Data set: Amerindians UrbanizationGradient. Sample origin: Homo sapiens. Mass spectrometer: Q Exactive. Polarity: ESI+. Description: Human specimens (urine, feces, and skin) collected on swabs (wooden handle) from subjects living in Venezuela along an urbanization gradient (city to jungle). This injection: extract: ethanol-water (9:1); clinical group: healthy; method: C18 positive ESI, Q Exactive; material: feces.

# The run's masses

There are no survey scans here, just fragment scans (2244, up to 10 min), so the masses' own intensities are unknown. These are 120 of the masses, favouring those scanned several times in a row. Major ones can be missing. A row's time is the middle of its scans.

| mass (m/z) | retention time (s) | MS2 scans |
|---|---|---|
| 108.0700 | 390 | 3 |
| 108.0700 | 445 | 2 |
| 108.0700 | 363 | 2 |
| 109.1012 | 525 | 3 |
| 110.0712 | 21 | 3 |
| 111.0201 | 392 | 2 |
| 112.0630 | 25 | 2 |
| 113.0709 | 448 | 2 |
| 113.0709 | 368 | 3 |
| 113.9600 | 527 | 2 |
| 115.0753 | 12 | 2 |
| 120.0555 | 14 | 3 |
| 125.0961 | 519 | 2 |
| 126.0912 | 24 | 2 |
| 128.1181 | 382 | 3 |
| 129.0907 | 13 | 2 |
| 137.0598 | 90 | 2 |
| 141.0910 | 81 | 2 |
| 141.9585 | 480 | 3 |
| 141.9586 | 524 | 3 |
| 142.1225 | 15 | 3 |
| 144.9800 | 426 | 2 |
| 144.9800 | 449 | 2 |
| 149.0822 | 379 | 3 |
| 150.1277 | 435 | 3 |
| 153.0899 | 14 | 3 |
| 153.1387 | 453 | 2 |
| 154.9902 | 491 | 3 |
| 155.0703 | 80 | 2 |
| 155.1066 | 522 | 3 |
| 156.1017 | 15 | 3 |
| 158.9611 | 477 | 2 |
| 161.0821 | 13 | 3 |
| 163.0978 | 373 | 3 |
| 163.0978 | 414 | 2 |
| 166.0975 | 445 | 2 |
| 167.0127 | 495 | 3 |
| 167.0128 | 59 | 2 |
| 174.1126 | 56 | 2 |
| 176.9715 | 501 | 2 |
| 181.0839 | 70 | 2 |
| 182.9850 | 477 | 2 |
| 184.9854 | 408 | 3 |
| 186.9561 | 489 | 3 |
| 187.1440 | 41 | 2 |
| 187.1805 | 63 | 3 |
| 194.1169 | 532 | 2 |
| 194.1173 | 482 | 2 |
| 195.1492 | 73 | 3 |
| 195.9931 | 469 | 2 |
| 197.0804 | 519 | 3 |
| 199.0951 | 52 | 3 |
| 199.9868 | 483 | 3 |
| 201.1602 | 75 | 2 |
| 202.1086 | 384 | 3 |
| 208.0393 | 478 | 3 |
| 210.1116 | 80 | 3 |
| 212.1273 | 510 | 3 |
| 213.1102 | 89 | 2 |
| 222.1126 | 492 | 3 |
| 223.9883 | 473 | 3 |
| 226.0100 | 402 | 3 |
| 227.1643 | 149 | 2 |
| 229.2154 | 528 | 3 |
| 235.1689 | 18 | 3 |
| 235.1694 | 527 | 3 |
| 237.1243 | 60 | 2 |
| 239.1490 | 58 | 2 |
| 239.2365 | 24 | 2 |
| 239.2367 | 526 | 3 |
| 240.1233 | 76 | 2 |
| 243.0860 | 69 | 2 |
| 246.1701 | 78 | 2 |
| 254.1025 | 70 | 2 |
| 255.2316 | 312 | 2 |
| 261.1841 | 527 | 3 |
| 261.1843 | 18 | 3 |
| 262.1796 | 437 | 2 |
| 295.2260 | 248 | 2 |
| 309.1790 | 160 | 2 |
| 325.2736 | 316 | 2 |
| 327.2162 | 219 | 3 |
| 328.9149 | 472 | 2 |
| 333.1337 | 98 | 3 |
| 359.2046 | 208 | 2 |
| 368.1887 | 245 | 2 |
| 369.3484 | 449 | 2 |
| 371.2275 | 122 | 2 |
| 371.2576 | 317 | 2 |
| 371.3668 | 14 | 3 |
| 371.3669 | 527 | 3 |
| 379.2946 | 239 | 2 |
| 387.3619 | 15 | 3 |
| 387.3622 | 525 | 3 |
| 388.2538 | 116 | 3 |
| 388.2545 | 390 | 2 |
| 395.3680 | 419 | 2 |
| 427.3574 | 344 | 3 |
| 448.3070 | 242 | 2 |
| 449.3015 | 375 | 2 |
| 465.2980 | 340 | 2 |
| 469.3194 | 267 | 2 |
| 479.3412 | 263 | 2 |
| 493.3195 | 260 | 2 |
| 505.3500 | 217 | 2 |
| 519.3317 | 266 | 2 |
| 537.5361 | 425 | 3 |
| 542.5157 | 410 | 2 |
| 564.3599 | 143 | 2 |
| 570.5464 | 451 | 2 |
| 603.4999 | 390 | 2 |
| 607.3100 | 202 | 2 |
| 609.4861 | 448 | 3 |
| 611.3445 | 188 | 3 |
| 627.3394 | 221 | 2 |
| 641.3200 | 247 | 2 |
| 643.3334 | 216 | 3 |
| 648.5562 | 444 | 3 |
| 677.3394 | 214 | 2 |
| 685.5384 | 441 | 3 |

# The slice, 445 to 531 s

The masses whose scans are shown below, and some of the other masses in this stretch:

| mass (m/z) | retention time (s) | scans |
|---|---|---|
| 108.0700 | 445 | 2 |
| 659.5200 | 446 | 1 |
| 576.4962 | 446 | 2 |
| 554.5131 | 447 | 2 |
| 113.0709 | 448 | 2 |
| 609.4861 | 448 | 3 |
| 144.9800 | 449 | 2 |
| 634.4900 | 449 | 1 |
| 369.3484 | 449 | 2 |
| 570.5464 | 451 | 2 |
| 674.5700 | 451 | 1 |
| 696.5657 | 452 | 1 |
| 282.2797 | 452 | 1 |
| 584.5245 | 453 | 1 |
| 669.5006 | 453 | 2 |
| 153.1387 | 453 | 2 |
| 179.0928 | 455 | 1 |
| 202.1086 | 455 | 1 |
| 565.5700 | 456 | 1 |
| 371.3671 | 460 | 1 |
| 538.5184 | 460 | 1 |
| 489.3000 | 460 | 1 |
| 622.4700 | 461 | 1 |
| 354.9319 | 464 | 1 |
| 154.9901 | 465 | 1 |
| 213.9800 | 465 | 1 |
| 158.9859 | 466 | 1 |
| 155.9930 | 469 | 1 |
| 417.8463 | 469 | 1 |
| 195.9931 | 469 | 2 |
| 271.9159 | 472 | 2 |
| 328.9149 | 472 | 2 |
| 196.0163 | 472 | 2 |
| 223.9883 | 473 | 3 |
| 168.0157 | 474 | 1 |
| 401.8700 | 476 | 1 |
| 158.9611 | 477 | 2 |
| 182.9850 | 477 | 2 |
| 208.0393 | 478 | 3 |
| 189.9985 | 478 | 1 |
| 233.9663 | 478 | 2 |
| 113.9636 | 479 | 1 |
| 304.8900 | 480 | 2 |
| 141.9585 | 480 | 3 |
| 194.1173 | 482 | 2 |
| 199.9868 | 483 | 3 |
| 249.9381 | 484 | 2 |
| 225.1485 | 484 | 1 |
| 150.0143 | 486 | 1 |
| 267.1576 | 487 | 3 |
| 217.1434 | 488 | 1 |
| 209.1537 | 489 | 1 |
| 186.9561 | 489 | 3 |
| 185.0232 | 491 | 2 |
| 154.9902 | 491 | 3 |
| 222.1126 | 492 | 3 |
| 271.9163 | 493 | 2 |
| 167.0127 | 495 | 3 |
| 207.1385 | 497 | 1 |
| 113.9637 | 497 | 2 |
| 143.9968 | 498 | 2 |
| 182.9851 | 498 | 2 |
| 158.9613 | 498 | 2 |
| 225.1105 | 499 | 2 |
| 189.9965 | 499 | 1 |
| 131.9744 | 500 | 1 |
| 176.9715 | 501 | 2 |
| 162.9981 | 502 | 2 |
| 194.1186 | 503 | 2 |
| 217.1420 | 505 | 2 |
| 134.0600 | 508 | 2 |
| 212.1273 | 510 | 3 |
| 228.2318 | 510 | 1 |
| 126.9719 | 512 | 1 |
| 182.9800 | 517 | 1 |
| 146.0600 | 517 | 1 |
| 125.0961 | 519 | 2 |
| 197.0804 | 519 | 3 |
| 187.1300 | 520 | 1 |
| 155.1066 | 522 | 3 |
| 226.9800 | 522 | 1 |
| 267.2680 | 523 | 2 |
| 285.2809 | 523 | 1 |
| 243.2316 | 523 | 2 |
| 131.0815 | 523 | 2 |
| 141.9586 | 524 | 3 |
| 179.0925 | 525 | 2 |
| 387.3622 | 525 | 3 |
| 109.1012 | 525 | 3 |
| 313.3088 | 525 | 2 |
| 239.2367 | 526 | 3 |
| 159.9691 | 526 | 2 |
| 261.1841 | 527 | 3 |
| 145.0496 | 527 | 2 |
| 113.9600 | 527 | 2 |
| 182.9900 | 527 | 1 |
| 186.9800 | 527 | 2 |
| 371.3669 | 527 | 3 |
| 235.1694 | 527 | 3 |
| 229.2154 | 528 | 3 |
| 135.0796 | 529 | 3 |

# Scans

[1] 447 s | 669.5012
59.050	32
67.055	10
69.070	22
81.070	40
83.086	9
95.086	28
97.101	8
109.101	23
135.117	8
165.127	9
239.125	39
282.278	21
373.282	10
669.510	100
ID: Low-mass fragments fit 135.117 C10H15+, 109.101 C8H13+, 97.101 C7H13+, 95.086 C7H11+, 83.086 C6H11+, 81.070 C6H9+, 69.070 C5H9+, 67.055 C5H7+, 59.050 C3H7O+. Candidate ion formulas, none certain: C37H69N2O8+, score 0.08. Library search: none.

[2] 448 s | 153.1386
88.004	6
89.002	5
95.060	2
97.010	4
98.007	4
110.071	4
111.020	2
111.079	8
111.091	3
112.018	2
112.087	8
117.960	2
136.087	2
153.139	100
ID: The ion is C9H17N2+. This scan alone may not settle the call.

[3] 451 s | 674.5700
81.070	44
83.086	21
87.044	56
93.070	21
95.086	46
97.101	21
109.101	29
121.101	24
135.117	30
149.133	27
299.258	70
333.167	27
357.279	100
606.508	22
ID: The ion is C42H76NO5+. Likely class: Steroids and steroid derivatives.
Peak formulas, by exact mass:
- 81.070 = C6H9+
- 83.086 = C6H11+
- 87.044 = C4H7O2+
- 93.070 = C7H9+
- 95.086 = C7H11+
- 97.101 = C7H13+
- 109.101 = C8H13+
- 135.117 = C10H15+
- 149.133 = C11H17+
- 299.258 = C18H35O3+
- 357.279 = C24H37O2+
- 606.508 = C37H68NO5+ (C5H8 lost)

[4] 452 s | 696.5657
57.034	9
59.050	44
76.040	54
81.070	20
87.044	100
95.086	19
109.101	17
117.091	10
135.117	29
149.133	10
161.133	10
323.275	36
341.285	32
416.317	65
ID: Low-mass fragments fit 161.133 C12H17+, 149.133 C11H17+, 135.117 C10H15+, 109.101 C8H13+, 95.086 C7H11+, 87.044 C4H7O2+, 81.070 C6H9+, 76.040 C2H6NO2+, 59.050 C3H7O+, 57.034 C3H5O+. Formula: undetermined. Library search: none.

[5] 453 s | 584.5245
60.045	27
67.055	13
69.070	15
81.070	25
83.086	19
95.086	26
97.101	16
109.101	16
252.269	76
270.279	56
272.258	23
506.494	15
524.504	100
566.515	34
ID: Likely formula C35H69NO5 ([M+H]+, ion C35H70NO5+).
Peak formulas, by exact mass:
- 60.045 = C2H6NO+
- 67.055 = C5H7+
- 69.070 = C5H9+
- 81.070 = C6H9+
- 83.086 = C6H11+
- 95.086 = C7H11+
- 97.101 = C7H13+
- 109.101 = C8H13+
- 252.269 = C17H34N+
- 270.279 = C17H36NO+
- 272.258 = C16H34NO2+
- 506.494 = C33H64NO2+ (C2H6O3 lost)
- 524.504 = C33H66NO3+ (C2H4O2 lost)
- 566.515 = C35H68NO4+ (H2O lost)

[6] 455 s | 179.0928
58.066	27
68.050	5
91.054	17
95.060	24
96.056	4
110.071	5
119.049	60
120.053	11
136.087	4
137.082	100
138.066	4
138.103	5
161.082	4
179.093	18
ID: The ion is C8H11N4O+.
Peak formulas, by exact mass:
- 58.066 = C3H8N+
- 68.050 = C4H6N+
- 95.060 = C5H7N2+ (C3H4N2O lost)
- 96.056 = C4H6N3+ (C4H5NO lost)
- 110.071 = C5H8N3+ (C3H3NO lost)
- 136.087 = C7H10N3+ (HNCO lost)
- 137.082 = C6H9N4+ (C2H2O lost)
- 179.093 = C8H11N4O+ precursor

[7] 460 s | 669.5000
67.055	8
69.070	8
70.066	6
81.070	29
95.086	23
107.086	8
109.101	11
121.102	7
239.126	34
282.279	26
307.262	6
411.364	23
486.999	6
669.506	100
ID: Low-mass fragments fit 109.101 C8H13+, 107.086 C8H11+, 95.086 C7H11+, 81.070 C6H9+, 70.066 C4H8N+, 69.070 C5H9+, 67.055 C5H7+. Formula: undetermined. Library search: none.

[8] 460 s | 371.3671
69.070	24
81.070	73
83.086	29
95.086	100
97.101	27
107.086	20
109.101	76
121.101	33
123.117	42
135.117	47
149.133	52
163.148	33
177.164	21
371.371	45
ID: The ion is C27H47+. Likely class: Steroids and steroid derivatives.
Peak formulas, by exact mass:
- 69.070 = C5H9+
- 81.070 = C6H9+
- 83.086 = C6H11+
- 95.086 = C7H11+
- 97.101 = C7H13+
- 107.086 = C8H11+
- 109.101 = C8H13+
- 123.117 = C9H15+
- 135.117 = C10H15+
- 149.133 = C11H17+
- 163.148 = C12H19+
- 177.164 = C13H21+
- 371.371 = C27H47+ precursor

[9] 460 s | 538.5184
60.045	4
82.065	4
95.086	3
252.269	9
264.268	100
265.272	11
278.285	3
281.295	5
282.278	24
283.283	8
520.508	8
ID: The fragments point to ceramide: Cer 18:1;O2/16:0, C34H67NO3, [M+H]+.
Peak formulas, by exact mass:
- 82.065 = C5H8N+
- 252.269 = C17H34N+
- 264.268 = C18H34N+
- 282.278 = C18H36NO+
- 520.508 = C34H66NO2+ (H2O lost)

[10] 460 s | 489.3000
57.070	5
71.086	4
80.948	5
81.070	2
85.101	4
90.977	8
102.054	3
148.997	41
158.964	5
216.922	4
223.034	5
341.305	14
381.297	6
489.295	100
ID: Low-mass fragments fit 102.054 C4H8NO2+, 85.101 C6H13+, 81.070 C6H9+, 71.086 C5H11+, 57.070 C4H9+. Formula: undetermined. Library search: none.

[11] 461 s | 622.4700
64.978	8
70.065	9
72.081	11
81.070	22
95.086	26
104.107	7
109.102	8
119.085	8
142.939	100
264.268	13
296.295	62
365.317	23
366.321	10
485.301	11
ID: Low-mass fragments fit 119.085 C9H11+, 109.102 C8H13+, 104.107 C5H14NO+, 95.086 C7H11+, 81.070 C6H9+, 72.081 C4H10N+, 70.065 C4H8N+. Formula: undetermined. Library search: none.

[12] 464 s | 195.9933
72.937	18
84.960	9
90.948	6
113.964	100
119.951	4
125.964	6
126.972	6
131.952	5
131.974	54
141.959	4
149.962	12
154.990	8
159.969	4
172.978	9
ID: Likely inorganic or metal-containing ion.

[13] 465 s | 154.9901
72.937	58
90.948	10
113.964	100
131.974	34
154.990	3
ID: Likely inorganic or metal-containing ion.

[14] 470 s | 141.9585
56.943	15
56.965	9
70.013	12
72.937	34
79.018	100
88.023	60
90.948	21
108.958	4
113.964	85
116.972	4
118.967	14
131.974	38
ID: Likely inorganic or metal-containing ion.

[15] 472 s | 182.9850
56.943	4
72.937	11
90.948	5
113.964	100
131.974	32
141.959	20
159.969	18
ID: Likely inorganic or metal-containing ion.

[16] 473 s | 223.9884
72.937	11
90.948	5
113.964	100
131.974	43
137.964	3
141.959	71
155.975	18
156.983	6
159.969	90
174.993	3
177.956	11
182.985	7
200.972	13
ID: Likely inorganic or metal-containing ion.

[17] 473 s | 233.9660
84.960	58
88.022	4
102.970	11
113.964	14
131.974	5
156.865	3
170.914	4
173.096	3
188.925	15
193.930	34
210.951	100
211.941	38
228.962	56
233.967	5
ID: Likely inorganic or metal-containing ion.

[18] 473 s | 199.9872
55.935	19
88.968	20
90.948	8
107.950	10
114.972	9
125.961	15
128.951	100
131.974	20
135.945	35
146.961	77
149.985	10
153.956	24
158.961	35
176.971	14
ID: Likely inorganic or metal-containing ion.

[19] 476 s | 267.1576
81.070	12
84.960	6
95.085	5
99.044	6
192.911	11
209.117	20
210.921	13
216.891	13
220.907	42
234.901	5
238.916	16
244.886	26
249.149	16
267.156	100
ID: Precursor loses H2O to 249.149. Low-mass fragments fit 95.085 C7H11+, 81.070 C6H9+. Formula: undetermined. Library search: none.

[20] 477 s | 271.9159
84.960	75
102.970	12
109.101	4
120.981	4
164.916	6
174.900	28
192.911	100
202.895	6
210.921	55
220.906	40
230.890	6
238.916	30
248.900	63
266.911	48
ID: Likely inorganic or metal-containing ion.

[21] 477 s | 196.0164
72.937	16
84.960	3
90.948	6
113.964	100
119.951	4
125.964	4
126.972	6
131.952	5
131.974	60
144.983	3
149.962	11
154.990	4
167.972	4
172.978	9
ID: Likely inorganic or metal-containing ion.

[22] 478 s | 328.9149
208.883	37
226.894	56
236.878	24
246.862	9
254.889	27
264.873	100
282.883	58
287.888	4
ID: Likely inorganic or metal-containing ion.

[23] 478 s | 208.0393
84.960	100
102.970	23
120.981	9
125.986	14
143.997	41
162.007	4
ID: Likely calcium adduct ion: CaC7H10N3O2+.

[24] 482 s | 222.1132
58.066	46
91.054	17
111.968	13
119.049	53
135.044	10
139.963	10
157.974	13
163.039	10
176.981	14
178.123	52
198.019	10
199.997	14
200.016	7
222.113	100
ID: The ion is C12H16NO3+.
Peak formulas, by exact mass:
- 58.066 = C3H8N+
- 91.054 = C7H7+
- 119.049 = C8H7O+
- 135.044 = C8H7O2+ (C4H9NO lost)
- 163.039 = C9H7O3+ (C3H9N lost)
- 178.123 = C11H16NO+ (CO2 lost)
- 222.113 = C12H16NO3+ precursor
Structure candidates for C12H16NO3 [M]+, most likely first:
- C[N+](C)(C)CC(=O)c1ccc(C(=O)O)cc1 (in silico): 0.10
- C[N+](C)(C)C(C(=O)O)C(=O)c1ccccc1 (in silico): 0.10
- other: 0.80

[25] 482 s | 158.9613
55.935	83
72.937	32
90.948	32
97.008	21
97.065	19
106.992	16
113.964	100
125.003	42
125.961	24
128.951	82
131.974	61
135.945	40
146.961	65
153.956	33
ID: Likely salt cluster ion.

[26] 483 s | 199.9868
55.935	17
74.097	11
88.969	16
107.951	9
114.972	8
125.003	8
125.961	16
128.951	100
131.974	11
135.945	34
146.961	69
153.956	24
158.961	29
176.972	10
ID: Likely inorganic or metal-containing ion.

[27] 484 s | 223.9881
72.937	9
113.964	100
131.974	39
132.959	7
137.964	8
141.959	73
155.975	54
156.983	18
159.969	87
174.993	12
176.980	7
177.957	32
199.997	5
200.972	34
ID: Likely inorganic or metal-containing ion.

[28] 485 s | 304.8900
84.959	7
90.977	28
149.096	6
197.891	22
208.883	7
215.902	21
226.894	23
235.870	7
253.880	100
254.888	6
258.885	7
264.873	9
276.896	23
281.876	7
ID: Likely inorganic or metal-containing ion.

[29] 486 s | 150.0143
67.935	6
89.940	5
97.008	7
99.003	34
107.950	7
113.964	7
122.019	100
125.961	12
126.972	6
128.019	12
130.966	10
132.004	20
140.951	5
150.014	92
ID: Precursor loses H2O to 132.004, CO to 122.019. Formula: undetermined. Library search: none.

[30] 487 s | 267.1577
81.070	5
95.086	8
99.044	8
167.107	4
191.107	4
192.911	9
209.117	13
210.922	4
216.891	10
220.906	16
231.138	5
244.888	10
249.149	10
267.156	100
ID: Precursor loses 2 H2O to 231.138. Low-mass fragments fit 95.086 C7H11+, 81.070 C6H9+. Formula: undetermined. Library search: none.

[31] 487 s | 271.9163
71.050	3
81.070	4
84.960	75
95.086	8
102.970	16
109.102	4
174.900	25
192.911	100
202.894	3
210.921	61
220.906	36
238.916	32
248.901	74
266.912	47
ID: Likely inorganic or metal-containing ion.

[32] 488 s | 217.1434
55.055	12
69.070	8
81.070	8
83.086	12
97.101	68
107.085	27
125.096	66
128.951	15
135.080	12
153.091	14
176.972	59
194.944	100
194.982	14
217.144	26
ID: Likely formula C11H20O4 ([M+H]+, ion C11H21O4+).
Peak formulas, by exact mass:
- 55.055 = C4H7+
- 69.070 = C5H9+
- 81.070 = C6H9+
- 83.086 = C6H11+
- 97.101 = C7H13+
- 107.085 = C8H11+
- 125.096 = C8H13O+ (C3H8O3 lost)
- 135.080 = C9H11O+
- 153.091 = C9H13O2+
- 217.144 = C11H21O4+ precursor
Structure candidates for C11H20O4 [M+H]+, most likely first:
- Dimethyl azelate, COC(=O)CCCCCCCC(=O)OC: 0.17
- azelaic acid monoethyl ester, CCOC(=O)CCCCCCCC(=O)O: 0.17
- other: 0.66

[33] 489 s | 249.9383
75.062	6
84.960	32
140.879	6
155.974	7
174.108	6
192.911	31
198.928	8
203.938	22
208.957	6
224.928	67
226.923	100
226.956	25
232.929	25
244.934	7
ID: Likely inorganic or metal-containing ion.

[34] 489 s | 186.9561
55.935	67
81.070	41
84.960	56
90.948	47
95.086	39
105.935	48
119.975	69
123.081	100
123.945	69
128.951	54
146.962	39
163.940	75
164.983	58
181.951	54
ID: Likely inorganic or metal-containing ion.

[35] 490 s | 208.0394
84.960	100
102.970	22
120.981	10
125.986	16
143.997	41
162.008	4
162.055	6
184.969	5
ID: Likely calcium adduct ion: CaC7H10N3O2+.

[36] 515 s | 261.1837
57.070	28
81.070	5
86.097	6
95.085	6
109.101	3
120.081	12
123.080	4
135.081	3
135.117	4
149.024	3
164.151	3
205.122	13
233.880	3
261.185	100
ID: Precursor loses C4H8 to 205.122. Low-mass fragments fit 135.117 C10H15+, 135.081 C9H11O+, 109.101 C8H13+, 95.085 C7H11+, 86.097 C5H12N+, 81.070 C6H9+, 57.070 C4H9+. Formula: undetermined. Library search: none.

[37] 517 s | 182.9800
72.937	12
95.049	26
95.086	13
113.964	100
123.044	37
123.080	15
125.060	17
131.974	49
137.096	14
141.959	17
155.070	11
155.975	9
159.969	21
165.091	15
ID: Likely iron adduct ion: FeC6H9NS+. This scan alone may not settle the call.

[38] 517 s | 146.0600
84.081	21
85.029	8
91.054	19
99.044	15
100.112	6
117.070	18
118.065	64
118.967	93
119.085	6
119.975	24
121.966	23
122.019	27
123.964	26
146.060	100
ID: Tentative composition C9H8NO+. Some main peaks are unassigned, so the spectrum may be mixed.

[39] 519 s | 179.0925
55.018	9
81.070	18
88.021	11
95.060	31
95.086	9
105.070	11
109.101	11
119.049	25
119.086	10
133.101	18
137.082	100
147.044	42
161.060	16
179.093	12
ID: Likely formula C8H10N4O ([M+H]+, ion C8H11N4O+). This scan alone may not settle the call.
Peak formulas, by exact mass:
- 55.018 = C3H3O+
- 81.070 = C6H9+ (C2H2N4O lost)
- 95.060 = C5H7N2+ (C3H4N2O lost)
- 137.082 = C6H9N4+ (C2H2O lost)
- 179.093 = C8H11N4O+ precursor

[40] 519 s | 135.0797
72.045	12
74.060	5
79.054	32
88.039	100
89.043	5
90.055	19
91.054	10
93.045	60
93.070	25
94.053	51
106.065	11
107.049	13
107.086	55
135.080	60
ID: Tentative composition C9H11O+. This scan alone may not settle the call.

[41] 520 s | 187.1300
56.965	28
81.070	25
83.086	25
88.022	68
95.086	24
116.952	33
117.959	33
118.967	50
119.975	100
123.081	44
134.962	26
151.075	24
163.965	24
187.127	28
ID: Formula: undetermined. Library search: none.

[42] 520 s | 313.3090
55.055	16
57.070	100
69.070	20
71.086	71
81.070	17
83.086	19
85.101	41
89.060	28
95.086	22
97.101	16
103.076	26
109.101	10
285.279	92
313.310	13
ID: Likely formula C20H40O2 ([M+H]+, ion C20H41O2+). Likely class: Fatty Acyls.
Peak formulas, by exact mass:
- 55.055 = C4H7+
- 57.070 = C4H9+
- 69.070 = C5H9+
- 71.086 = C5H11+
- 81.070 = C6H9+
- 83.086 = C6H11+
- 85.101 = C6H13+
- 95.086 = C7H11+
- 97.101 = C7H13+
- 103.076 = C5H11O2+
- 109.101 = C8H13+
- 285.279 = C18H37O2+ (C2H4 lost)
- 313.310 = C20H41O2+ precursor

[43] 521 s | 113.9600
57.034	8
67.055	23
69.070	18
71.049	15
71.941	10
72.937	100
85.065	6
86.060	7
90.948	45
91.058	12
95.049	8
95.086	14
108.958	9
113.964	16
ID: Likely inorganic or metal-containing ion. This scan alone may not settle the call.

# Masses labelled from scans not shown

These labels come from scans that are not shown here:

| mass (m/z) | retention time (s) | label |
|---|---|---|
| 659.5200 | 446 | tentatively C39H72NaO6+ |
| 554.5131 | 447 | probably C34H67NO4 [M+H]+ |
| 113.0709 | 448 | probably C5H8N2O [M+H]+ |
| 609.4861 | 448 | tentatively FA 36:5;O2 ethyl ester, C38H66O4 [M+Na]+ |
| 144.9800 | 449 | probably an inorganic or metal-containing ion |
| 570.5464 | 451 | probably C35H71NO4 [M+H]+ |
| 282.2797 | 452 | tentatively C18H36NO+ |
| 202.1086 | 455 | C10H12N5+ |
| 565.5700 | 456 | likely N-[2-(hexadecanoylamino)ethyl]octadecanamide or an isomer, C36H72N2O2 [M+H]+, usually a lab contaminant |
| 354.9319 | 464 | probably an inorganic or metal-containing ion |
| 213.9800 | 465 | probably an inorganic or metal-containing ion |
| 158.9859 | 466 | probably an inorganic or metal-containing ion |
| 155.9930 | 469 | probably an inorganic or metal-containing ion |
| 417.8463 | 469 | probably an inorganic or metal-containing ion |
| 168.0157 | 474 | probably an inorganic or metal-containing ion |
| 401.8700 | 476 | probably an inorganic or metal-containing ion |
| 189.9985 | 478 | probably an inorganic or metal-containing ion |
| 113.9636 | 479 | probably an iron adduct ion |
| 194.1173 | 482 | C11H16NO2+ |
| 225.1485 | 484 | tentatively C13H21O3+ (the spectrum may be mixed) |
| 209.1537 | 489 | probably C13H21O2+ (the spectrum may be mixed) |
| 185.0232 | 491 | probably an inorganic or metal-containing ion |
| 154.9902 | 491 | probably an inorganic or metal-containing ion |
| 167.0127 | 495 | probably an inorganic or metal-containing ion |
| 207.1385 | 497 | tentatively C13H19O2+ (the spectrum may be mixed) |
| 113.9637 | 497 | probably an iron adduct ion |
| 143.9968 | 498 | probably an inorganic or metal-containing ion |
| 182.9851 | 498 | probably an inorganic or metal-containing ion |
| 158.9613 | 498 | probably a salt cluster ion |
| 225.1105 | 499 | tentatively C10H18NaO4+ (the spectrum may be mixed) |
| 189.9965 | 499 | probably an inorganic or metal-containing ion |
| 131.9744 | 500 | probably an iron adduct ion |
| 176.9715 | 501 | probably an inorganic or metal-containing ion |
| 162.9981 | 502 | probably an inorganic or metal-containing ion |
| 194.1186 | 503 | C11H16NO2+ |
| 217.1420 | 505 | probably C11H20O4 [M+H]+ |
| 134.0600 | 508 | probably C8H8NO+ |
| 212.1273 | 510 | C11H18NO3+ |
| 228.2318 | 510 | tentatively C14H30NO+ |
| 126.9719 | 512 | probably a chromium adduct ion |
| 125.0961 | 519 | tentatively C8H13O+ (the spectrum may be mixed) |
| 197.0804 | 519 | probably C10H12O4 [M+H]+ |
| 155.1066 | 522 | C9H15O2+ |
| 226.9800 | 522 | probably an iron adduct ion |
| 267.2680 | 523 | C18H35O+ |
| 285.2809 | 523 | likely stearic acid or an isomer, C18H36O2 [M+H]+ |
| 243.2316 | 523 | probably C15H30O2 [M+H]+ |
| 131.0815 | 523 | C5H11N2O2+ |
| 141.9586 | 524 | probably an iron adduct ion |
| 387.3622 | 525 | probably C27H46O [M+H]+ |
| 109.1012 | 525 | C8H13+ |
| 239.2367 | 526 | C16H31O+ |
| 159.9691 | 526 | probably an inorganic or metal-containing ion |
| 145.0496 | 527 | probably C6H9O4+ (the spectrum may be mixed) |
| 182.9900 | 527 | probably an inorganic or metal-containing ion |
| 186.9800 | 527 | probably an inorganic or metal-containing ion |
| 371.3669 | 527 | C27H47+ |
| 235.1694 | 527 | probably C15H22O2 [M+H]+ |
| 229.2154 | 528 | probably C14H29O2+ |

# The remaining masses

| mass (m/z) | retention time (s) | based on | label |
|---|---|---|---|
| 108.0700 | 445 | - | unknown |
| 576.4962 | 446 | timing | probably [M+Na]+ of the molecule that gives 554.5131 (C34H67NO4) |
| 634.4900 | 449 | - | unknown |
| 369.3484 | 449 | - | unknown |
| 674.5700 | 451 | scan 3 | C42H76NO5+ |
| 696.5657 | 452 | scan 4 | unknown |
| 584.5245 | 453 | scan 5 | probably C35H69NO5 [M+H]+ |
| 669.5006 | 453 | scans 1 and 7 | unknown |
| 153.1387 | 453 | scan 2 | probably C9H17N2+ |
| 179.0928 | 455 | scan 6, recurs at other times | C8H11N4O+ (perhaps background, or a peak's tail) |
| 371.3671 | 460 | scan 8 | C27H47+ |
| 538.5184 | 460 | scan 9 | Cer 18:1;O2/16:0, C34H67NO3 [M+H]+ |
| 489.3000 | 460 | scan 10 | unknown |
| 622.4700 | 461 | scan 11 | unknown |
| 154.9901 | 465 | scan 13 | probably an inorganic or metal-containing ion |
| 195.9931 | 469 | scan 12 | probably an inorganic or metal-containing ion |
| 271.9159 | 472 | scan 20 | probably an inorganic or metal-containing ion |
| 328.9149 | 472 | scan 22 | probably an inorganic or metal-containing ion |
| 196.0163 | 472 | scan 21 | probably an inorganic or metal-containing ion |
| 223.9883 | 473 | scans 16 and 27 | probably an inorganic or metal-containing ion |
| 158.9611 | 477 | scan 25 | probably a salt cluster ion |
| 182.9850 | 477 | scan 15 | probably an inorganic or metal-containing ion |
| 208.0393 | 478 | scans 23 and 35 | probably a calcium adduct ion |
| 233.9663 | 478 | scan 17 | probably an inorganic or metal-containing ion |
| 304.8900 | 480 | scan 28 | probably an inorganic or metal-containing ion |
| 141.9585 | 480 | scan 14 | probably an inorganic or metal-containing ion |
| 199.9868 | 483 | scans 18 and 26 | probably an inorganic or metal-containing ion |
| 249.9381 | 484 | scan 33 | probably an inorganic or metal-containing ion |
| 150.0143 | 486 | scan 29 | unknown |
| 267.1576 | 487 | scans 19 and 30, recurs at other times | unknown (perhaps background, or a peak's tail) |
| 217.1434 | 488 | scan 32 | probably C11H20O4 [M+H]+ |
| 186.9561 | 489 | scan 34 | probably an inorganic or metal-containing ion |
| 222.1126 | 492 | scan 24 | C12H16NO3+ |
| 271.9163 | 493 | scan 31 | probably an inorganic or metal-containing ion |
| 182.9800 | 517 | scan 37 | probably an iron adduct ion |
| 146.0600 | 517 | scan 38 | tentatively C9H8NO+ (the spectrum may be mixed) |
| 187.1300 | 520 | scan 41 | unknown |
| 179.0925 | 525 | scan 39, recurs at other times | probably C8H10N4O [M+H]+ (perhaps background, or a peak's tail) |
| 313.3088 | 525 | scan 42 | probably C20H40O2 [M+H]+ |
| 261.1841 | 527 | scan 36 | unknown |
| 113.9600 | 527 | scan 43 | probably an inorganic or metal-containing ion |
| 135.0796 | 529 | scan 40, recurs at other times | tentatively C9H11O+ (perhaps background, or a peak's tail) |

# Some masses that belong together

- At 447 s, 2 masses probably come from one molecule, C34H67NO4: 554.5131 [M+H]+ and 576.4962 [M+Na]+.